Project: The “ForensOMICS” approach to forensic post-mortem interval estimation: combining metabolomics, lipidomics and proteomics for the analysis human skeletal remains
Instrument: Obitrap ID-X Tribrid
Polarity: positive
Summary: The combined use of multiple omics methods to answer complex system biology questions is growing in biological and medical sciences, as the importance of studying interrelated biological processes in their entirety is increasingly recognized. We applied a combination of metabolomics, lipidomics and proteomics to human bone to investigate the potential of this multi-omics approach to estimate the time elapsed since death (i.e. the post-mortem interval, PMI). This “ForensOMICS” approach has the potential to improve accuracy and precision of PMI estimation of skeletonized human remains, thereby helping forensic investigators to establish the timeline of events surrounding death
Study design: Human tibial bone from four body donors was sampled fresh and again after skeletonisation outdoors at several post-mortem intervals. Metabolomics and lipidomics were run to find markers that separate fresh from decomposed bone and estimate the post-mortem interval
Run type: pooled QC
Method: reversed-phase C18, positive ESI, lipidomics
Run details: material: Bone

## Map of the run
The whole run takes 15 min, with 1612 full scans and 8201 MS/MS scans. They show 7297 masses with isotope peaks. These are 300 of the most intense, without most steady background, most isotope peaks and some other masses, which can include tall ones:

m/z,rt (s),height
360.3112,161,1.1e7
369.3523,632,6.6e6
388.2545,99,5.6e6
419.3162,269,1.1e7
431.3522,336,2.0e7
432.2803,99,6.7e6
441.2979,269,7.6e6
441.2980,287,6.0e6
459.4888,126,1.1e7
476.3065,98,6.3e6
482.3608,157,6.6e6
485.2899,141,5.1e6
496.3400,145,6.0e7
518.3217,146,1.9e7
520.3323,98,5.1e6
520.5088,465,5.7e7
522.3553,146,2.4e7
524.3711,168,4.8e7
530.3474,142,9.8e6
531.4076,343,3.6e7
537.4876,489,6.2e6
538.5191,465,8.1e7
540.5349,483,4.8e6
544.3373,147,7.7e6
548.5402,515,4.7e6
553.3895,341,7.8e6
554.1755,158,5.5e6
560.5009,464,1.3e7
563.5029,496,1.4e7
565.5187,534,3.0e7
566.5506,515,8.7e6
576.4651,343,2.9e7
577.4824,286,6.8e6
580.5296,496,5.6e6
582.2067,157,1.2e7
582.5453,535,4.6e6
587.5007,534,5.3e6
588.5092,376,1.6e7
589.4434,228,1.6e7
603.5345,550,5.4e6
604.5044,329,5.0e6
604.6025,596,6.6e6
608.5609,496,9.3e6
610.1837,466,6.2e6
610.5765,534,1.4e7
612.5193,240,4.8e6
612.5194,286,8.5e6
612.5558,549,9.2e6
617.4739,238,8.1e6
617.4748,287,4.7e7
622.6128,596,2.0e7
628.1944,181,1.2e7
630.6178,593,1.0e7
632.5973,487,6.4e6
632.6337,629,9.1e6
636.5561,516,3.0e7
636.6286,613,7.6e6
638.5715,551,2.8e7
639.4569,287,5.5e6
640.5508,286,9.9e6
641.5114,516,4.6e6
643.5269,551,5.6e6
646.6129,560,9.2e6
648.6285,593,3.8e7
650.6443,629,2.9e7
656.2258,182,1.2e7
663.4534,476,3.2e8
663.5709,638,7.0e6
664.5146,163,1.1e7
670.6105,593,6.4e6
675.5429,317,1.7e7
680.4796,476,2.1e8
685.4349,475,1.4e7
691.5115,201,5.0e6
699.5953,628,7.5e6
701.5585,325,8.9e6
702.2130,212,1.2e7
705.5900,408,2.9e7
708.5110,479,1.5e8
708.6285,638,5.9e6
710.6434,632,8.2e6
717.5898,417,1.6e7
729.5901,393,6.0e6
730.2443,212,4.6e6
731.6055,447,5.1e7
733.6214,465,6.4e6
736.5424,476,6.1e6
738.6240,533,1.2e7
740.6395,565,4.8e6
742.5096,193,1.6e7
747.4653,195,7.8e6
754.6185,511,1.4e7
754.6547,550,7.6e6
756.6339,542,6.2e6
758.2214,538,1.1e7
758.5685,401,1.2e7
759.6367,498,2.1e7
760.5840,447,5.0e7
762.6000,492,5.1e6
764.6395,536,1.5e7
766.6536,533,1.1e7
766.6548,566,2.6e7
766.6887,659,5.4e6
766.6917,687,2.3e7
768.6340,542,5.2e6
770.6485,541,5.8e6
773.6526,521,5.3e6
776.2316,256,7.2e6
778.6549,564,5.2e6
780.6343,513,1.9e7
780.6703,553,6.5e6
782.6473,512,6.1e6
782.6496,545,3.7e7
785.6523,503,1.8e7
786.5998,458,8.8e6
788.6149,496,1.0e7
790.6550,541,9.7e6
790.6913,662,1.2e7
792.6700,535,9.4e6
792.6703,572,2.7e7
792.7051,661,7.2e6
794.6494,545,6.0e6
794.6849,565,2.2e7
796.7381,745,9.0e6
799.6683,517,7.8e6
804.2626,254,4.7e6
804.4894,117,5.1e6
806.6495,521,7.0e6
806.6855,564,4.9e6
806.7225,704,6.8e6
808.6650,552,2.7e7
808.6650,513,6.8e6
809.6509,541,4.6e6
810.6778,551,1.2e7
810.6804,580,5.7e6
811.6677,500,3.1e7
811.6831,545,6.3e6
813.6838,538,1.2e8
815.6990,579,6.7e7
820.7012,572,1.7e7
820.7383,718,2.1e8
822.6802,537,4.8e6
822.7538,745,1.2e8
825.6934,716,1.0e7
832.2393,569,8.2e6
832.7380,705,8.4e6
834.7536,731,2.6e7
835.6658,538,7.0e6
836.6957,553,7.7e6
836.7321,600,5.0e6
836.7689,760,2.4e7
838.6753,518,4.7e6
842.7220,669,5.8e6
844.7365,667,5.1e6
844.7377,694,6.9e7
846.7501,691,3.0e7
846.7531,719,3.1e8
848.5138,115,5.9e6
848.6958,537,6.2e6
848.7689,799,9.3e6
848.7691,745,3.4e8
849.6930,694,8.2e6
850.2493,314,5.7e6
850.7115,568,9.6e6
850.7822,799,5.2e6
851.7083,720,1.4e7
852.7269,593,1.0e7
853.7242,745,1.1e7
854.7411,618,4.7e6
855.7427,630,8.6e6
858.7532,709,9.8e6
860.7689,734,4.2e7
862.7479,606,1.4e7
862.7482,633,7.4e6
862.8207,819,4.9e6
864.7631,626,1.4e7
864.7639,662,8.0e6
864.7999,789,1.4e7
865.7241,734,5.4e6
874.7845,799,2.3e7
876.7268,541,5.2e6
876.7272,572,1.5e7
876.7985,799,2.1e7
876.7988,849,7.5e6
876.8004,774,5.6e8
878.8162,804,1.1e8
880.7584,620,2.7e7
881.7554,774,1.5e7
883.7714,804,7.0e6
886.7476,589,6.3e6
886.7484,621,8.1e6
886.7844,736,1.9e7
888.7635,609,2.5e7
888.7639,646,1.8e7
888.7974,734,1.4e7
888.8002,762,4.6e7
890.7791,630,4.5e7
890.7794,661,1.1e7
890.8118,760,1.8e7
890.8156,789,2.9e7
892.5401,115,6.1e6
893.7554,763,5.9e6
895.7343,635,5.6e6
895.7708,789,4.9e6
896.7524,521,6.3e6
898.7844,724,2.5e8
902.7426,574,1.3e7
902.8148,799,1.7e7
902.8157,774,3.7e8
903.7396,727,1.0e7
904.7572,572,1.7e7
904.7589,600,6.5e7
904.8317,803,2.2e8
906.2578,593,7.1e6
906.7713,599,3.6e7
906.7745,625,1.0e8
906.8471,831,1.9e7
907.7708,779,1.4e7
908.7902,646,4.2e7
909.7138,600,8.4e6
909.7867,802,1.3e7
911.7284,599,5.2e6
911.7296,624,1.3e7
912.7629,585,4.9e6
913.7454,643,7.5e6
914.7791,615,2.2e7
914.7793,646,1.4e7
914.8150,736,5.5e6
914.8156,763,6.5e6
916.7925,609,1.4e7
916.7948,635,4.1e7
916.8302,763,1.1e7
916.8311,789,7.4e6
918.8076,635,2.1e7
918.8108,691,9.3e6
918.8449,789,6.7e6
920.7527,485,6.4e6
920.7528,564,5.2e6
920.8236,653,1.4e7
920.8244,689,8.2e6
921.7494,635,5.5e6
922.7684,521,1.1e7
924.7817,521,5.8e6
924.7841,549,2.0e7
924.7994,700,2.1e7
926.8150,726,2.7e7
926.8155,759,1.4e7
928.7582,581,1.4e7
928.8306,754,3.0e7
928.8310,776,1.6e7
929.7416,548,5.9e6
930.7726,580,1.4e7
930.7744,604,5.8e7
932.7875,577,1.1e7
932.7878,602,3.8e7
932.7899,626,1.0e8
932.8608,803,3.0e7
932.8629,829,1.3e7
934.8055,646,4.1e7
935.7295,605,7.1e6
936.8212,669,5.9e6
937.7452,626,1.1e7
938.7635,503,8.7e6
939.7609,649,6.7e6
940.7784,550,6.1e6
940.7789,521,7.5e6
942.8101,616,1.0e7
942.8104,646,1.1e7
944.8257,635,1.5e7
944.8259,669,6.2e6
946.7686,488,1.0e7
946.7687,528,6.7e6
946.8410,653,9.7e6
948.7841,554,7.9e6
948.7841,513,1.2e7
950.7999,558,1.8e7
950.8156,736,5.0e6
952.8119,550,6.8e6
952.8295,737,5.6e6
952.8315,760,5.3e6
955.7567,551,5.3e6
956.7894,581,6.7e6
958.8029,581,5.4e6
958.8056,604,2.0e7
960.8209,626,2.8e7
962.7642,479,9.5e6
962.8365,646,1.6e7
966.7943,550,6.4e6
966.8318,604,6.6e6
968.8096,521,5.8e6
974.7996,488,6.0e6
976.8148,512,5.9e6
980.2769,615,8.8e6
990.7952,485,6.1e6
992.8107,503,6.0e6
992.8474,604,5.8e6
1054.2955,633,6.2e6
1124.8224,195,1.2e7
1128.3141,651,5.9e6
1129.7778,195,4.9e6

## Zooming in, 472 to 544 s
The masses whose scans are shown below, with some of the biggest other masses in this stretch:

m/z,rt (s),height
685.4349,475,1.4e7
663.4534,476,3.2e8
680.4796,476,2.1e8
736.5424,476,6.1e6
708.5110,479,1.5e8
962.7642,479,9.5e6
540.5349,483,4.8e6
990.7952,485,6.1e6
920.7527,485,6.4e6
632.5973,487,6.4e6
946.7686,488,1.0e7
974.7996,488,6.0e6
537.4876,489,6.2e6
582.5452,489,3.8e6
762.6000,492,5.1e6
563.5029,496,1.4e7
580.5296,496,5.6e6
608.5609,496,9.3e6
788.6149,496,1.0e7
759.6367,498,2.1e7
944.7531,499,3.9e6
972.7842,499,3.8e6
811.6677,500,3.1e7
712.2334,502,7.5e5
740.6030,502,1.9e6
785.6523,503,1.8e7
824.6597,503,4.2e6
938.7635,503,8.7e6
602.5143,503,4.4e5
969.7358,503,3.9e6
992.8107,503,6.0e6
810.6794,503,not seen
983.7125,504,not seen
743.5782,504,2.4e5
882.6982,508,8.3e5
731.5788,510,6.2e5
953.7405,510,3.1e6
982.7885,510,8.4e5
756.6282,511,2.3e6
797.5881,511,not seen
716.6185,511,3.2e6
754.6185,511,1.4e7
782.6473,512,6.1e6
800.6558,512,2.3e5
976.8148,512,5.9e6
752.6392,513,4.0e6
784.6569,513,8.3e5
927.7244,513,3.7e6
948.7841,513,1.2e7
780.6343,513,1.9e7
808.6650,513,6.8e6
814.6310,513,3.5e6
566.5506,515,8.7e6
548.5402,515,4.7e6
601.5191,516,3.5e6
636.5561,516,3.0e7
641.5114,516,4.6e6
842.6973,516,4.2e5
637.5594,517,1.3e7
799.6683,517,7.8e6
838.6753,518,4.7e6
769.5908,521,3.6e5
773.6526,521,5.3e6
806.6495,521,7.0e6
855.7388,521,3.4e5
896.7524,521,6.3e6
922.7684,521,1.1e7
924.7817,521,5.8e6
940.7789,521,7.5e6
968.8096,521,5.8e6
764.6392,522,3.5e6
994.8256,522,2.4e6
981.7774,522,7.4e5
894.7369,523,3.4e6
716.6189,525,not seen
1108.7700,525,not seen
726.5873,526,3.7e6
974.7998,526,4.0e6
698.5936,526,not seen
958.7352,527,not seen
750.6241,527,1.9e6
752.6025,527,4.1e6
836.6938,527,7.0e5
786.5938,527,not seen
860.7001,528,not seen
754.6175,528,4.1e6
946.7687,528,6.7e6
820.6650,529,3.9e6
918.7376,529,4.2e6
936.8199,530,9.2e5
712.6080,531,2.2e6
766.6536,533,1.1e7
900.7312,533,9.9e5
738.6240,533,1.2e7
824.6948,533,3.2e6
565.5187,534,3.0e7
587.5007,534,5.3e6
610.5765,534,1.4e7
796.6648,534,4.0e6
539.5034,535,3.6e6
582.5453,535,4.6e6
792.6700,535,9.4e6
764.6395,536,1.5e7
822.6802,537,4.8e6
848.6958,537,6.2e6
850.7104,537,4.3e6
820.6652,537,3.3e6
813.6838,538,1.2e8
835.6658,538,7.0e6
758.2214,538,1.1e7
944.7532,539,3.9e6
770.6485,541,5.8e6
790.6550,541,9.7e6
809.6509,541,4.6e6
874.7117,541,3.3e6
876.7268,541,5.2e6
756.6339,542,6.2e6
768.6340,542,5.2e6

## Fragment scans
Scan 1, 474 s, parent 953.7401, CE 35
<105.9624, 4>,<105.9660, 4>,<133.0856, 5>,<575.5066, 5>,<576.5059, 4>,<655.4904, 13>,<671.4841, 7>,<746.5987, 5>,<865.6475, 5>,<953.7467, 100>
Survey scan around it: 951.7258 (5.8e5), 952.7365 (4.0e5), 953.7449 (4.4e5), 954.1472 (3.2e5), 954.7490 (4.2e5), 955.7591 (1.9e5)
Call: Formula: undetermined. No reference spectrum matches.

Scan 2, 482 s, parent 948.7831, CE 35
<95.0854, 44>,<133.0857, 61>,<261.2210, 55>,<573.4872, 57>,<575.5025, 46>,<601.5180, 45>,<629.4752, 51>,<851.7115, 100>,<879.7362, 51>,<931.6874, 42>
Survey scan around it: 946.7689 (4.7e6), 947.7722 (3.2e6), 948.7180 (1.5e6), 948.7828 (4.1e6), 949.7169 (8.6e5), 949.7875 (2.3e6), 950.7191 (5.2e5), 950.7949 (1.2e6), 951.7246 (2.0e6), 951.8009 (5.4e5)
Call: Small ions: 95.0854 C7H11+. Formula: undetermined. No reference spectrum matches.

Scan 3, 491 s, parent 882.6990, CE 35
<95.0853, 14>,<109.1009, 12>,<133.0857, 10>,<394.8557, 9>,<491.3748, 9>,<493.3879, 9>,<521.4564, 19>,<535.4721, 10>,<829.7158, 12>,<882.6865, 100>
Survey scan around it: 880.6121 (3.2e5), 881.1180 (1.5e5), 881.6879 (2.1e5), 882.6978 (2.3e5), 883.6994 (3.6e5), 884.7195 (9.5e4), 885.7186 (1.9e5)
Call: Small ions: 109.1009 C8H13+, 95.0853 C7H11+. Formula: undetermined. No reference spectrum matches.

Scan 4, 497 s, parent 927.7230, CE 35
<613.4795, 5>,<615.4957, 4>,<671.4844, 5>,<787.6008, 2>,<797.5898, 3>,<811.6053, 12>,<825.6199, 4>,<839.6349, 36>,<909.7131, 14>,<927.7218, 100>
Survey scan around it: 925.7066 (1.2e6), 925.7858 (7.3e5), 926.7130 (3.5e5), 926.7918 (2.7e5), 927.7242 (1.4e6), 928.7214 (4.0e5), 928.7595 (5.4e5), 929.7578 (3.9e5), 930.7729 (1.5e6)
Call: Neutral losses: H2O to 909.7131. Assigned ions: 909.7131 C55H98NaO8+, 839.6349 C50H88NaO8+, 811.6053 C48H84NaO8+, 671.4844 C39H68NaO7+. Ion C55H100NaO9+, likely [M+Na]+ of C55H100O9; structure open. Estimated probability 0.76.

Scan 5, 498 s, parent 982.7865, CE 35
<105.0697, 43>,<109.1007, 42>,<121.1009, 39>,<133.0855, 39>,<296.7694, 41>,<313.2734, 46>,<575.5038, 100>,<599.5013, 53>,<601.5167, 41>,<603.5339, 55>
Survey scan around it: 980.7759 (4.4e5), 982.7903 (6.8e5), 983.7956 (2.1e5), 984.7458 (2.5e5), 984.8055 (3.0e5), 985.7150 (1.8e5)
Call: Fragment formulas: 603.5339 C39H71O4+, 599.5013 C39H67O4+, 575.5038 C37H67O4+, 313.2734 C19H37O3+, 109.1007 C8H13+, 105.0697 C8H9+. Tentative composition C64H104NO6+. Estimated probability 0.73.

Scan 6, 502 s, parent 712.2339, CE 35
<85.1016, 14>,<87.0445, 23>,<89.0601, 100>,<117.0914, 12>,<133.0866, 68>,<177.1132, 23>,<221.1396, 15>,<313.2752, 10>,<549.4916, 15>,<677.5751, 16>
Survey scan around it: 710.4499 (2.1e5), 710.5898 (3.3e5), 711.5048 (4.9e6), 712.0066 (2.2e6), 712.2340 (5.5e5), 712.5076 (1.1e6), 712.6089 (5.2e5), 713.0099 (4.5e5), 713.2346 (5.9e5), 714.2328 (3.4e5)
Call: Small ions: 117.0914 C6H13O2+, 89.0601 C4H9O2+, 87.0445 C4H7O2+, 85.1016 C6H13+. Often a marker: 89.0601 (polyethylene glycol unit); isomers are possible. Formula: undetermined. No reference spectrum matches. The spectrum may be mixed.

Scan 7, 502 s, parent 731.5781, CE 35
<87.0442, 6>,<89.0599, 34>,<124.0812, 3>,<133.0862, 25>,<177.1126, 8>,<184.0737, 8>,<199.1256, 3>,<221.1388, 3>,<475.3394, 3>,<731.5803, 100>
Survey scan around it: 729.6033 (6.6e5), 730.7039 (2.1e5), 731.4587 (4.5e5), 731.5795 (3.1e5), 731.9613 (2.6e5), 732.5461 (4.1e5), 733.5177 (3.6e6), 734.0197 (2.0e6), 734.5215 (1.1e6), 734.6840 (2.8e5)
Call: Tentative composition C43H80NaO7+. Another ion of the same compound would help confirm this. Estimated probability 0.56. The spectrum may be mixed.

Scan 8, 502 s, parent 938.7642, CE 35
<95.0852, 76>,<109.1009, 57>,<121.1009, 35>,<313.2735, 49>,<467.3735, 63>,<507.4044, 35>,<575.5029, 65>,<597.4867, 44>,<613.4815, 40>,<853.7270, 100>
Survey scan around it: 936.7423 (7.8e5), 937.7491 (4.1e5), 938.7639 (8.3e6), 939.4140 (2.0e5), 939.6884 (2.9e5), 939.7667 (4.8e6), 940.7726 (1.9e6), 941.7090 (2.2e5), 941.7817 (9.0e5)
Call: Small ions: 121.1009 C9H13+, 109.1009 C8H13+, 95.0852 C7H11+. Formula: undetermined. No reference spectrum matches.

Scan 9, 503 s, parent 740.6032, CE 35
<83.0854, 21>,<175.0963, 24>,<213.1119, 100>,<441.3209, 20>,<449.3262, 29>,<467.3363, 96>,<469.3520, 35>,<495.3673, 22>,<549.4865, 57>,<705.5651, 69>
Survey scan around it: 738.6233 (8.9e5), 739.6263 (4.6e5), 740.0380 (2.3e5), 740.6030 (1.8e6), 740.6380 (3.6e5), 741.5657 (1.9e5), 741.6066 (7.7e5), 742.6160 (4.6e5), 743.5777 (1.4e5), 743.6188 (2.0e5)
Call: Neutral losses: H2O + NH3 to 705.5651. Fragment formulas: 705.5651 C43H77O7+, 549.4865 C35H65O4+, 467.3363 C27H47O6+, 213.1119 C11H17O4+. Tentative composition C43H82NO8+.

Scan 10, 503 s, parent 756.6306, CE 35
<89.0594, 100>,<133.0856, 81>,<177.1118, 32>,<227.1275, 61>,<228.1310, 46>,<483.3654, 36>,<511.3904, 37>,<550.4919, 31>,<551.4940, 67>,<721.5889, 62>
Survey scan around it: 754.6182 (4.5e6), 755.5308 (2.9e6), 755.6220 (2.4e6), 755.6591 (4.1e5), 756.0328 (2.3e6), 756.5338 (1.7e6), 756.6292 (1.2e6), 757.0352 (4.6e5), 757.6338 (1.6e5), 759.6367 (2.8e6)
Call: Tentative composition C44H86NO8+. This scan alone may not settle the call. The spectrum may be mixed.

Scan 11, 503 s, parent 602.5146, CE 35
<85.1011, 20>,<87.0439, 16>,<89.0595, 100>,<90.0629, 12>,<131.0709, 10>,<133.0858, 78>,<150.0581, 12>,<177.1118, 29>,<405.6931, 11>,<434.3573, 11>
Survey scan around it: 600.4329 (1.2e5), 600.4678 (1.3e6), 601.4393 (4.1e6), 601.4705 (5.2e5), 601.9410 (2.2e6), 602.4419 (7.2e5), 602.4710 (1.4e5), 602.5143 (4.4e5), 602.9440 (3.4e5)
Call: Small ions: 89.0595 C4H9O2+, 87.0439 C4H7O2+, 85.1011 C6H13+. Often a marker: 89.0595 (polyethylene glycol unit); isomers are possible. Formula: undetermined. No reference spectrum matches. The spectrum may be mixed.

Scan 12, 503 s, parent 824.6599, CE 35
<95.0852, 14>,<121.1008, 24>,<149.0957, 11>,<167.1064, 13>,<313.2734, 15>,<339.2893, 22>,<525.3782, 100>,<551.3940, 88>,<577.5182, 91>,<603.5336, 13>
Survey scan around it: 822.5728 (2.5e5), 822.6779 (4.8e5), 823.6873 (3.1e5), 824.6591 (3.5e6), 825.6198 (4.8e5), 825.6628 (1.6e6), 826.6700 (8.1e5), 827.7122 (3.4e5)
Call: Assigned ions: 577.5182 C37H69O4+, 551.3940 C32H55O7+, 525.3782 C30H53O7+, 121.1008 C9H13+. Tentative composition C48H90NO9+.

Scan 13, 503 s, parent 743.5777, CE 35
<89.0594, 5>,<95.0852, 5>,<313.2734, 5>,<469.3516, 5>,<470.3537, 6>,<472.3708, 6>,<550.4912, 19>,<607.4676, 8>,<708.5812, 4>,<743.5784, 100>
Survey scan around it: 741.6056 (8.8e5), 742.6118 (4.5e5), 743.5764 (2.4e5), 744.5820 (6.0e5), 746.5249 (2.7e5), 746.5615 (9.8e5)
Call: Small ions: 95.0852 C7H11+, 89.0594 C4H9O2+. Often a marker: 89.0594 (polyethylene glycol unit); isomers are possible. Formula: undetermined. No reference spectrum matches.

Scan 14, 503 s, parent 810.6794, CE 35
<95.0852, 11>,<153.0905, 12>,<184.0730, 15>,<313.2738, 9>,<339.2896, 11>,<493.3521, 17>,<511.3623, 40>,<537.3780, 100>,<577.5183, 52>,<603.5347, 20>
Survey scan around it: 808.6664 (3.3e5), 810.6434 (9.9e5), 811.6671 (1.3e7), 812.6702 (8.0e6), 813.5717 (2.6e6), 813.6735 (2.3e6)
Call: Assigned ions: 603.5347 C39H71O4+, 577.5183 C37H69O4+, 511.3623 C29H51O7+. Tentative composition C48H92NO8+. Estimated probability 0.80.

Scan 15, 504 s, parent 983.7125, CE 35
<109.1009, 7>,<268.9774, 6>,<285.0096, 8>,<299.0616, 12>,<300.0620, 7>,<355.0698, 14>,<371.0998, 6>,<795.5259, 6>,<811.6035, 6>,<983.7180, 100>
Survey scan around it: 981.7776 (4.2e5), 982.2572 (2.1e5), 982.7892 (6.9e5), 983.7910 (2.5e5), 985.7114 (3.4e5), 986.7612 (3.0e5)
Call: Small ions: 109.1009 C8H13+. Formula: undetermined. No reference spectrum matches.

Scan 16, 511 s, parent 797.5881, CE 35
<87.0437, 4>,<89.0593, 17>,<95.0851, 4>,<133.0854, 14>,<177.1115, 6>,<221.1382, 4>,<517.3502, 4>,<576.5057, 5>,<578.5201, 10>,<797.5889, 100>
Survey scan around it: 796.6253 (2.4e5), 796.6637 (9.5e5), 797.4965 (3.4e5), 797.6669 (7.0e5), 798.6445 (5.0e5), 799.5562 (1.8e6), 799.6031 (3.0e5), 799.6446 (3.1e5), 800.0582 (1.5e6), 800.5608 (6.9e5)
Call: Small ions: 95.0851 C7H11+, 89.0593 C4H9O2+, 87.0437 C4H7O2+. Often a marker: 89.0593 (polyethylene glycol unit); isomers are possible. Formula: undetermined. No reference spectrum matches.

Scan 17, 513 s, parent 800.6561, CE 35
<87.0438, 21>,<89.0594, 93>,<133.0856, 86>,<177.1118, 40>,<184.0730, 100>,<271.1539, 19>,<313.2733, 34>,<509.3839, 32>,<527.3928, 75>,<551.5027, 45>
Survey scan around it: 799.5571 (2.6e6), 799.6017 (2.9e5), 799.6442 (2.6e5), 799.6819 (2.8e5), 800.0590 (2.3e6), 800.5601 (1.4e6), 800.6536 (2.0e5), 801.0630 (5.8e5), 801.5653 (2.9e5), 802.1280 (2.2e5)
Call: Small ions: 89.0594 C4H9O2+, 87.0438 C4H7O2+. Often a marker: 89.0594 (polyethylene glycol unit); isomers are possible. Formula: undetermined. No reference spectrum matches. The spectrum may be mixed.

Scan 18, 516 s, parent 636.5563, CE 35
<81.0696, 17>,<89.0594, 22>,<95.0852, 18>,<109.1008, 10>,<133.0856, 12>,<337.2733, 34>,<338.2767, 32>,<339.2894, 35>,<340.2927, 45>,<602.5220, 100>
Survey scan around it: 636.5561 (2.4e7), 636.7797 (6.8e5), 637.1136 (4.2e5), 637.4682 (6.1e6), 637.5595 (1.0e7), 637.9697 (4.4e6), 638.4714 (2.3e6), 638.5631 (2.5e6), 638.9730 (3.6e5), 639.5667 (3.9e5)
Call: Assigned product ions: 339.2894 C21H39O3+, 337.2733 C21H37O3+, 109.1008 C8H13+, 95.0852 C7H11+, 81.0696 C6H9+. The ion is C39H74NO5+.

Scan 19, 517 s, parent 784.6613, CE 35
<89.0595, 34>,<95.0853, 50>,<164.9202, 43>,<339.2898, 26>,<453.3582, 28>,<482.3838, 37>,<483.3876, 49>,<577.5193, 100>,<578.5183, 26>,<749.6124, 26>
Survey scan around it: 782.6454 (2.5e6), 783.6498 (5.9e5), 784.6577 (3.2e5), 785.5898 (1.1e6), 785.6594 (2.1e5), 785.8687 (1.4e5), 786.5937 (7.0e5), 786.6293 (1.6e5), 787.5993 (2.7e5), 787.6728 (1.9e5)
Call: Small ions: 95.0853 C7H11+, 89.0595 C4H9O2+. Often a marker: 89.0595 (polyethylene glycol unit); isomers are possible. Formula: undetermined. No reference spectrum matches.

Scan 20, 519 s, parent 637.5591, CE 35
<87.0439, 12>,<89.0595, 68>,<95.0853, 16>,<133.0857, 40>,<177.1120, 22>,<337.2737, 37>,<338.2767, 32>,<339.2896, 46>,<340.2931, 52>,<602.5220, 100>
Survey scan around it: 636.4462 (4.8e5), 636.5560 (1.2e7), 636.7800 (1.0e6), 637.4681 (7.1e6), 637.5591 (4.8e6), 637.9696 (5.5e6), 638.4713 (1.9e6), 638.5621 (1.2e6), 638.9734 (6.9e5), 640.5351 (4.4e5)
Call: Neutral losses: H2O + NH3 to 602.5220. The ion is C39H74NO5+. The selected precursor is its M+1 isotope peak. Estimated probability 0.93. The spectrum may be mixed.

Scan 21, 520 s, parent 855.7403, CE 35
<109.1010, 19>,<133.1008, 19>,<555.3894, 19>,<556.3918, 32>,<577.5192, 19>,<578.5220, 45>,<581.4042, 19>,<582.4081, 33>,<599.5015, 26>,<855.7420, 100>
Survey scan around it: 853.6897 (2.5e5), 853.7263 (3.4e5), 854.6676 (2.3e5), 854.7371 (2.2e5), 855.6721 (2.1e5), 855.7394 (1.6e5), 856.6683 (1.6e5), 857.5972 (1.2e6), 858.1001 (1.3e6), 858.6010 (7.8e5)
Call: Small ions: 109.1010 C8H13+. Formula: undetermined. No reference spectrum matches. The spectrum may be mixed.

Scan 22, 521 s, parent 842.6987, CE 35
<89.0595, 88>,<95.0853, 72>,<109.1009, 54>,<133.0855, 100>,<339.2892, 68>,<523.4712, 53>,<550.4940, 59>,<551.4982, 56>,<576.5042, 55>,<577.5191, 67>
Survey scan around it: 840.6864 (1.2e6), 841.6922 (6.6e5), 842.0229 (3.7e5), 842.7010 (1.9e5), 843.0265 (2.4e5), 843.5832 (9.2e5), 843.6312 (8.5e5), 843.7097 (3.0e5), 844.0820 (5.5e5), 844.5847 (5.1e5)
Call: Small ions: 109.1009 C8H13+, 95.0853 C7H11+, 89.0595 C4H9O2+. Often a marker: 89.0595 (polyethylene glycol unit); isomers are possible. Formula: undetermined. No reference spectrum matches. The spectrum may be mixed.

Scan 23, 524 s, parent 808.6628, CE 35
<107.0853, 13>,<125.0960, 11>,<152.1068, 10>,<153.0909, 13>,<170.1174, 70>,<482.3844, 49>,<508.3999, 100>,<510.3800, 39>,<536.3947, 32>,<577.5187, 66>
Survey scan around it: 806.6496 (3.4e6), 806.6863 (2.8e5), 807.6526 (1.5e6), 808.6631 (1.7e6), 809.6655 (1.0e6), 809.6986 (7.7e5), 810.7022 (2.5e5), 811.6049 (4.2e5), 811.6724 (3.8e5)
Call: Fragments: 508.3999 C30H54NO5+, 170.1174 C9H16NO2+. Tentative composition C48H90NO8+. Estimated probability 0.55.

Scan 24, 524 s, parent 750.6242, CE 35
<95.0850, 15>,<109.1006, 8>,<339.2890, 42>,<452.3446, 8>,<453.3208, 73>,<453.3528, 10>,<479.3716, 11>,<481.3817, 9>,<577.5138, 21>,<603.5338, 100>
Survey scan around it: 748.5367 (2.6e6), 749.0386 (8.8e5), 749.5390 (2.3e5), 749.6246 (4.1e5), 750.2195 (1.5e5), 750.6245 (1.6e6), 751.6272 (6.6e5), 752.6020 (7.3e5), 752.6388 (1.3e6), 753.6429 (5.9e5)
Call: Assigned ions: 603.5338 C39H71O4+, 479.3716 C29H51O5+, 453.3208 C26H45O6+, 339.2890 C21H39O3+, 109.1006 C8H13+, 95.0850 C7H11+. Tentative composition C45H84NO7+.

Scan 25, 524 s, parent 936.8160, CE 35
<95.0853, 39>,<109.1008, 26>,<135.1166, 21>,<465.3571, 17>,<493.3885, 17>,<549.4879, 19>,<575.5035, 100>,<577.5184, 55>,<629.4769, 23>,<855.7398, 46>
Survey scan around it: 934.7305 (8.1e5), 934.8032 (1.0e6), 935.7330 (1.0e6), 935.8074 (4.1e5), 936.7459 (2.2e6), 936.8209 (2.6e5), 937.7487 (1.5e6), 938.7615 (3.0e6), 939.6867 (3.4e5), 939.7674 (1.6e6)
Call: Small ions: 135.1166 C10H15+, 109.1008 C8H13+, 95.0853 C7H11+. Formula: undetermined. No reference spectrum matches. The spectrum may be mixed.

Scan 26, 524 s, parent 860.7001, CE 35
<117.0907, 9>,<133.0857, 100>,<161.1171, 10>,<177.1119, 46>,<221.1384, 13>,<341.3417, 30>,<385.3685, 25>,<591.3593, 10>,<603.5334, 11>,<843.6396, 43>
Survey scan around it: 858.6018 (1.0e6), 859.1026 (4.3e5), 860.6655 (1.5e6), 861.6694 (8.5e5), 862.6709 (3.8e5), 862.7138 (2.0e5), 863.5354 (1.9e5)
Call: Small ions: 161.1171 C8H17O3+, 117.0907 C6H13O2+. Formula: undetermined. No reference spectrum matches.

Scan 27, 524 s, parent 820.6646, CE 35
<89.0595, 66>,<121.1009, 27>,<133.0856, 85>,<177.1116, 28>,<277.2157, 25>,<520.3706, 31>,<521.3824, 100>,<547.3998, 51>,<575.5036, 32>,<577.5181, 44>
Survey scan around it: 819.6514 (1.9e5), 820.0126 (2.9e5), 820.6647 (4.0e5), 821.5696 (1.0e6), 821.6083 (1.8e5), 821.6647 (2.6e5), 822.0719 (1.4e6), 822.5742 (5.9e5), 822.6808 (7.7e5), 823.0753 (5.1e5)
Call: Tentative composition C49H90NO8+.

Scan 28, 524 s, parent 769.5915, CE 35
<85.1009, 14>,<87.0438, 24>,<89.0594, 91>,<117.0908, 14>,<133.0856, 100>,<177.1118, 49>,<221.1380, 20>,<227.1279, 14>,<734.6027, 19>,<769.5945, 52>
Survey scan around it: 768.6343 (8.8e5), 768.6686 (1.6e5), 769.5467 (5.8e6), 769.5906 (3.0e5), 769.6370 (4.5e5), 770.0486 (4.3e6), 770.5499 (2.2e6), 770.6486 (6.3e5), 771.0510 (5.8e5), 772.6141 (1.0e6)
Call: Tentative composition C46H82NaO7+. Another ion of the same compound would help confirm this. Estimated probability 0.71. The spectrum may be mixed.

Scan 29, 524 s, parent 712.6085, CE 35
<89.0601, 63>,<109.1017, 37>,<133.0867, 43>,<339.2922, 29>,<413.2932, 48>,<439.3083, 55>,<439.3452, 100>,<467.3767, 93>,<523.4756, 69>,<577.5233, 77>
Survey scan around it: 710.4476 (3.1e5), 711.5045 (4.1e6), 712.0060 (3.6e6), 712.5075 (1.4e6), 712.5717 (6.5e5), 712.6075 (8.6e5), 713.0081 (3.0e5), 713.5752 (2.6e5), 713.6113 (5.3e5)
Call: The ion is C42H82NO7+. The spectrum may be mixed.

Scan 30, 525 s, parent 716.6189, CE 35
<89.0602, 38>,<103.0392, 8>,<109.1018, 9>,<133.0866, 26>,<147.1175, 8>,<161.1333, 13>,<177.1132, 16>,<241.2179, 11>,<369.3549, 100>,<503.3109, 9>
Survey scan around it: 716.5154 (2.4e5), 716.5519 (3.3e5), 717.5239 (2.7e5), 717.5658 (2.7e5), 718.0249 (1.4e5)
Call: Small ions: 103.0392 C4H7O3+, 89.0602 C4H9O2+. Often a marker: 89.0602 (polyethylene glycol unit); isomers are possible. Formula: undetermined. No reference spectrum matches.

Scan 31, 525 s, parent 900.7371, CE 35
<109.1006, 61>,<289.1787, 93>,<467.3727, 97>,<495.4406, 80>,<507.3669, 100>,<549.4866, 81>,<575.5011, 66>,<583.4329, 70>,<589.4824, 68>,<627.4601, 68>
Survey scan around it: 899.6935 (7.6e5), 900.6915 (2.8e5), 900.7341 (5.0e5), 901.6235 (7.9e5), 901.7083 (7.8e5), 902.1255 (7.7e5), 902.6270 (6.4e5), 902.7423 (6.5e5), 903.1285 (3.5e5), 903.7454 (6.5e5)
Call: Small ions: 109.1006 C8H13+. Formula: undetermined. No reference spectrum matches.

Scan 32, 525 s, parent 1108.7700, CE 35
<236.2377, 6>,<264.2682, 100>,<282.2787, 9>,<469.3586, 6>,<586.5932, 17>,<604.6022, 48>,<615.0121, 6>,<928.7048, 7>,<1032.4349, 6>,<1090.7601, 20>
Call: Neutral losses: H2O to 1090.7601. Fragments: 1090.7601 C58H108NO17+, 928.7048 C52H98NO12+, 282.2787 C18H36NO+, 264.2682 C18H34N+. Ion C58H110NO18+, likely [M+H]+ of C58H109NO18; structure open. Estimated probability 0.96.
Candidates for C58H109NO18 [M+H]+, with the chance of each: CCCCCCCCCCCCCC=CC(O)C(COC1OC(CO)C(OC2OC(CO)C(OC3OC(CO)C(O)C(O)C3O)C(O)C2O)C(O)C1O)NC(=O)CCCCCCCCCCCCCCCCCCCCC: 0.10; CCCCCCCCCCCCCC=CC(O)C(COC1OC(COC2OC(CO)C(OC3OC(CO)C(O)C(O)C3O)C(O)C2O)C(O)C(O)C1O)NC(=O)CCCCCCCCCCCCCCCCCCCCC: 0.07; iGb3Cer d18:1/22:0, CCCCCCCCCCCCCC=CC(O)C(COC1OC(CO)C(OC2OC(CO)C(O)C(OC3OC(CO)C(O)C(O)C3O)C2O)C(O)C1O)NC(=O)CCCCCCCCCCCCCCCCCCCCC: 0.06; not listed: 0.77

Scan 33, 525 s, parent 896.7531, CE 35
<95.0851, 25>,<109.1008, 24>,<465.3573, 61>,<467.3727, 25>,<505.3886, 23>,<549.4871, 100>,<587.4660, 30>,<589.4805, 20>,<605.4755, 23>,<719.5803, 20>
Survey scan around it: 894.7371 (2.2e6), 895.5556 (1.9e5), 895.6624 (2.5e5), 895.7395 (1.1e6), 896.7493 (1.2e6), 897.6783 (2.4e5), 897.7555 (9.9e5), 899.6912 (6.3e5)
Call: Small ions: 109.1008 C8H13+, 95.0851 C7H11+. Formula: undetermined. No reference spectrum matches.

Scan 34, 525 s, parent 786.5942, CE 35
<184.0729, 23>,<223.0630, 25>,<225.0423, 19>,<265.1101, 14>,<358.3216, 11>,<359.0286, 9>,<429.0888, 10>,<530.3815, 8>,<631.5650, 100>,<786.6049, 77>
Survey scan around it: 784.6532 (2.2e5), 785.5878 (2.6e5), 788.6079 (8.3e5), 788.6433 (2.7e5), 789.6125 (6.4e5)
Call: Formula: undetermined. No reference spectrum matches.

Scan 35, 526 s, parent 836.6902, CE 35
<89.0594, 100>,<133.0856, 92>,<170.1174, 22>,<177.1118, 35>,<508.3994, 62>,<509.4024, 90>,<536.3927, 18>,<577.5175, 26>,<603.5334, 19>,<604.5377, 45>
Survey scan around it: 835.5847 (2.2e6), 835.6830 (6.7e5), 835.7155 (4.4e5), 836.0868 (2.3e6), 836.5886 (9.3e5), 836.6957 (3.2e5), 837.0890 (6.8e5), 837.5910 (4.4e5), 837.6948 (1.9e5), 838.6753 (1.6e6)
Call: Small ions: 170.1174 C9H16NO2+, 89.0594 C4H9O2+. Often a marker: 89.0594 (polyethylene glycol unit); isomers are possible. Formula: undetermined. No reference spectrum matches. The spectrum may be mixed.

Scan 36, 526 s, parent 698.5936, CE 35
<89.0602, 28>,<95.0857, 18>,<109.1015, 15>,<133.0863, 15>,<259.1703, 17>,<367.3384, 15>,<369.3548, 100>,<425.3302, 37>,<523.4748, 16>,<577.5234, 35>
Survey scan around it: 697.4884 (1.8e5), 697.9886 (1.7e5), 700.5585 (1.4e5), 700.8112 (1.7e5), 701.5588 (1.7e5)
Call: Small ions: 109.1015 C8H13+, 95.0857 C7H11+, 89.0602 C4H9O2+. Often a marker: 89.0602 (polyethylene glycol unit); isomers are possible. Formula: undetermined. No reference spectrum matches.

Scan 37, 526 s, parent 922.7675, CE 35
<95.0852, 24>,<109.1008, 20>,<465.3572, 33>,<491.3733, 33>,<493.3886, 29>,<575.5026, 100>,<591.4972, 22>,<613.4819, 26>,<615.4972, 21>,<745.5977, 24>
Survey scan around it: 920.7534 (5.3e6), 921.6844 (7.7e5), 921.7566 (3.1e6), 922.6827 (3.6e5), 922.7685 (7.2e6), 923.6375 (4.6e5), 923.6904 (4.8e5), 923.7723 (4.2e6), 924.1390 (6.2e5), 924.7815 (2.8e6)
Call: Tentative composition C55H104NO9+.

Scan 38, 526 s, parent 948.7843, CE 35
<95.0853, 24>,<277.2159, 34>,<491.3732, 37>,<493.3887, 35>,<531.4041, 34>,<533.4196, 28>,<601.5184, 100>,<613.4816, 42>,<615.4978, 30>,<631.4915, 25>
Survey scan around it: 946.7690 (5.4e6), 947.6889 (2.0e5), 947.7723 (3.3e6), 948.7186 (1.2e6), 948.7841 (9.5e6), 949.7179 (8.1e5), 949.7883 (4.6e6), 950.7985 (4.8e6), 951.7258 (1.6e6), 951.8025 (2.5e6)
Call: Fragments: 615.4978 C39H67O5+, 601.5184 C39H69O4+, 531.4041 C33H55O5+, 493.3887 C30H53O5+, 491.3732 C30H51O5+, 277.2159 C18H29O2+. Tentative composition C57H106NO9+.

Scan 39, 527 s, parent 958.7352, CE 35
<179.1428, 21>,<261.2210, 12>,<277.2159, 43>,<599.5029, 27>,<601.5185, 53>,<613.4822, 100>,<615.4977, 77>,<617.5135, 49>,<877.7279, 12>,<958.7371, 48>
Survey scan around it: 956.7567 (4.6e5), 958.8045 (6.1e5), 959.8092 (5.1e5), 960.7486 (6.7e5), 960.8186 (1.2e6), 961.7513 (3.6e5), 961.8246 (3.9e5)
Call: Formula: undetermined. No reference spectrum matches.

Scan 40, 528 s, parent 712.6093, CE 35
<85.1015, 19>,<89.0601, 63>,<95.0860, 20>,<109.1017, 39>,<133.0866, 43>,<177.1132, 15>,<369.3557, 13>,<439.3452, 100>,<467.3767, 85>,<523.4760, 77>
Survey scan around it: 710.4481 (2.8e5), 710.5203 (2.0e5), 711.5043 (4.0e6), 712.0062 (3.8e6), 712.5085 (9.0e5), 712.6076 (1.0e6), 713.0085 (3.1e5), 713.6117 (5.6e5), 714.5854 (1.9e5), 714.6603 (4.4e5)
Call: Fragment formulas: 109.1017 C8H13+, 95.0860 C7H11+, 85.1015 C6H13+. The ion is C42H82NO7+. The spectrum may be mixed.

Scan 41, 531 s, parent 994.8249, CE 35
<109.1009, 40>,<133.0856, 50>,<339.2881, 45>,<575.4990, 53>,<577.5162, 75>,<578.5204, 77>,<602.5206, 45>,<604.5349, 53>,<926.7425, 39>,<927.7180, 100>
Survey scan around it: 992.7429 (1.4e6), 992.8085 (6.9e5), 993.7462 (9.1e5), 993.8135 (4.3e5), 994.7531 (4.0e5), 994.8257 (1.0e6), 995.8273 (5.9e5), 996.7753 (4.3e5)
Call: Small ions: 109.1009 C8H13+. Formula: undetermined. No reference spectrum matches.

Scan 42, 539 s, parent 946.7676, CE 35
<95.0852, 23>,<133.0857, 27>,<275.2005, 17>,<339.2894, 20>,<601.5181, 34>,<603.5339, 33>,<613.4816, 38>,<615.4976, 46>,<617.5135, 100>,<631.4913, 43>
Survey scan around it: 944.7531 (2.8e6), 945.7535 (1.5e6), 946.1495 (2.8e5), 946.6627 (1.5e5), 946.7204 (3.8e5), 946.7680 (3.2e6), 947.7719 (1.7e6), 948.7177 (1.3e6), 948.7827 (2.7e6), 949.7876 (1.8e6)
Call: Small ions: 95.0852 C7H11+. Formula: undetermined. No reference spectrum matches.

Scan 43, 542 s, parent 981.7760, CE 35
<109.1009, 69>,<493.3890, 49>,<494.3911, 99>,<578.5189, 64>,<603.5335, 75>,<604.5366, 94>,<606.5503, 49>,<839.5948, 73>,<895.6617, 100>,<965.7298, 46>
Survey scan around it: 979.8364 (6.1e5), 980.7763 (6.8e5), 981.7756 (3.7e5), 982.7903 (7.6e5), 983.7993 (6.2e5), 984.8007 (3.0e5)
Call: Small ions: 109.1009 C8H13+. Formula: undetermined. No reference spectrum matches.

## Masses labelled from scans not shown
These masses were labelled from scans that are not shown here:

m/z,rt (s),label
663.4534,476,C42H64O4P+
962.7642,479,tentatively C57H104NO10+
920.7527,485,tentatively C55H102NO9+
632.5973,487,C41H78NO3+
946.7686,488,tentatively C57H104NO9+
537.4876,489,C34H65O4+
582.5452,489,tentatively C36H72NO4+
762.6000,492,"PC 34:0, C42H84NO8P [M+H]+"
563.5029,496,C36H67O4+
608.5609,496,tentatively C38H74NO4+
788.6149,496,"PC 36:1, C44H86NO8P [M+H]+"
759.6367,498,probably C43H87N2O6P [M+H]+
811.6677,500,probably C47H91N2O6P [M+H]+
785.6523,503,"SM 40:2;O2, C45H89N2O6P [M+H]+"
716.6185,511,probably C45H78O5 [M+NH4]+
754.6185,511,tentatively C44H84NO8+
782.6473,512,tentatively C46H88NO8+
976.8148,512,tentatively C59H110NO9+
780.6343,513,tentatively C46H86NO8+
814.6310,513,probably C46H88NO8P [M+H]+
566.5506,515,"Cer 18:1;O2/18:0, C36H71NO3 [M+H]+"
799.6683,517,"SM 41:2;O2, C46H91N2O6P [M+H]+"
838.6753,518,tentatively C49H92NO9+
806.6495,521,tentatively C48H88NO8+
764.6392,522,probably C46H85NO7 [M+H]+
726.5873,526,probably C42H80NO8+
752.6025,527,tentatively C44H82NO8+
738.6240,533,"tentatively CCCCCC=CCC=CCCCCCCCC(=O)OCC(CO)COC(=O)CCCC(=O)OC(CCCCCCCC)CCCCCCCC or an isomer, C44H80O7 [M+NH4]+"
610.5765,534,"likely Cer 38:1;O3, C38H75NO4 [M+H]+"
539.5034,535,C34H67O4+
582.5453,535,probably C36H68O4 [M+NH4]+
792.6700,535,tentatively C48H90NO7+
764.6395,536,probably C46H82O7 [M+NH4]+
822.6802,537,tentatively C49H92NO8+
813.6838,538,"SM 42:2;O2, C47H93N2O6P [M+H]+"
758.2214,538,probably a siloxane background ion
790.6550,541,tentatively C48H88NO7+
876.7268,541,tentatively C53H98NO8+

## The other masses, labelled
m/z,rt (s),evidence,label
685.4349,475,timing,probably [M+Na]+ of the molecule that gives 663.4534 (C42H63O4P)
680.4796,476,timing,probably [M+NH4]+ of the molecule that gives 663.4534 (C42H63O4P)
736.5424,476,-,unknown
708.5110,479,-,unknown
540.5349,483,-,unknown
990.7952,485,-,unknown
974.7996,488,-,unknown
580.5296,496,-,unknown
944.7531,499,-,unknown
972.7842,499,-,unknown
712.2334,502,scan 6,unknown
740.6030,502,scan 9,tentatively C43H82NO8+
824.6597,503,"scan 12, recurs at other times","tentatively C48H90NO9+ (perhaps background, or a peak's tail)"
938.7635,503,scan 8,unknown
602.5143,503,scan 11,unknown
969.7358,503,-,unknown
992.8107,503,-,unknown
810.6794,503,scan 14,"tentatively C48H92NO8+ (not in the survey scan, so doubtful)"
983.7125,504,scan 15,unknown
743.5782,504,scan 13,unknown
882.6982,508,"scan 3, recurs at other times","unknown (perhaps background, or a peak's tail)"
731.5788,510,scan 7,tentatively C43H80NaO7+ (the spectrum may be mixed)
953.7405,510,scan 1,unknown
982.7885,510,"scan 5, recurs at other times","tentatively C64H104NO6+ (perhaps background, or a peak's tail)"
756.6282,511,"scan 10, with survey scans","probably an isotope peak of 754.6185, and not the ion that its scan alone suggests"
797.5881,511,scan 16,unknown
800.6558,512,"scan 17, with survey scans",probably an isotope peak of 799.6474
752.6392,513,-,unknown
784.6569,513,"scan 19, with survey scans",probably an isotope peak of 782.6473
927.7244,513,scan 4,probably C55H100O9 [M+Na]+
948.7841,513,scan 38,tentatively C57H106NO9+
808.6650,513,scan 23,tentatively C48H90NO8+
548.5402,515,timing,probably [M+H-H2O]+ of the molecule that gives 566.5506 (Cer 18:1;O2/18:0)
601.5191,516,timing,probably [M+H-H2O]+ of the molecule that gives 636.5561 (C39H70O5)
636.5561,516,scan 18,"probably C39H74NO5+, which with 641.5114 and 601.5191 fits [M+NH4]+ of C39H70O5"
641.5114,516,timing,probably [M+Na]+ of the molecule that gives 636.5561 (C39H70O5)
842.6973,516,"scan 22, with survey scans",probably an isotope peak of 840.6880
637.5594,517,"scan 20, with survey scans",probably an isotope peak of 636.5561
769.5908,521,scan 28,tentatively C46H82NaO7+ (the spectrum may be mixed)
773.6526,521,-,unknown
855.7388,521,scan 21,unknown
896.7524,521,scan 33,unknown
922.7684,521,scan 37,tentatively C55H104NO9+
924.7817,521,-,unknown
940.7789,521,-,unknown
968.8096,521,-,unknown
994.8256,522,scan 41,unknown
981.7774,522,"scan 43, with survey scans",probably an isotope peak of 980.7733
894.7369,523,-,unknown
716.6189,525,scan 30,unknown
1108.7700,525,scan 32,"probably C58H109NO18 [M+H]+ (not in the survey scan, so doubtful)"
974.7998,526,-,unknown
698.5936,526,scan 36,unknown
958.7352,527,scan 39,unknown
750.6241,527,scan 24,tentatively C45H84NO7+
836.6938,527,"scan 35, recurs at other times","unknown (perhaps background, or a peak's tail)"
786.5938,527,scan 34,unknown
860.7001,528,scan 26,unknown
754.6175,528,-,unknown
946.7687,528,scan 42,unknown
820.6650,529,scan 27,tentatively C49H90NO8+
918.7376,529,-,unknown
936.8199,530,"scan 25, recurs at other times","unknown (perhaps background, or a peak's tail)"
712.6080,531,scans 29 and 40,probably C42H82NO7+ (the spectrum may be mixed)
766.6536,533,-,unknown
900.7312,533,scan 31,unknown
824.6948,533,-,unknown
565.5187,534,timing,probably [M+H]+ of the molecule that gives 582.5453 (C36H68O4)
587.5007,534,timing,probably [M+Na]+ of the molecule that gives 582.5453 (C36H68O4)
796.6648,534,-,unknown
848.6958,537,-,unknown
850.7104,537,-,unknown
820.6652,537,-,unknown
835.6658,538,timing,probably [M+Na]+ of the molecule that gives 813.6838 (SM 42:2;O2)
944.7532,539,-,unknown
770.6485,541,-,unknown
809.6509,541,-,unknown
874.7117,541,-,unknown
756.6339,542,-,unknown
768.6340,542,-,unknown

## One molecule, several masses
- At 476 s, 3 masses probably come from one molecule, C42H63O4P: 663.4534 [M+H]+, 685.4349 [M+Na]+ and 680.4796 [M+NH4]+.
- At 515 s, 2 masses probably come from one molecule, Cer 18:1;O2/18:0 (C36H71NO3): 566.5506 [M+H]+ and 548.5402 [M+H-H2O]+.
- At 516 s, 3 masses probably come from one molecule, C39H70O5: 636.5561 [M+NH4]+, 641.5114 [M+Na]+ and 601.5191 [M+H-H2O]+.
- At 535 s, 3 masses probably come from one molecule, C36H68O4: 582.5453 [M+NH4]+, 565.5187 [M+H]+ and 587.5007 [M+Na]+.
- At 538 s, 2 masses probably come from one molecule, SM 42:2;O2 (C47H93N2O6P): 813.6838 [M+H]+ and 835.6658 [M+Na]+.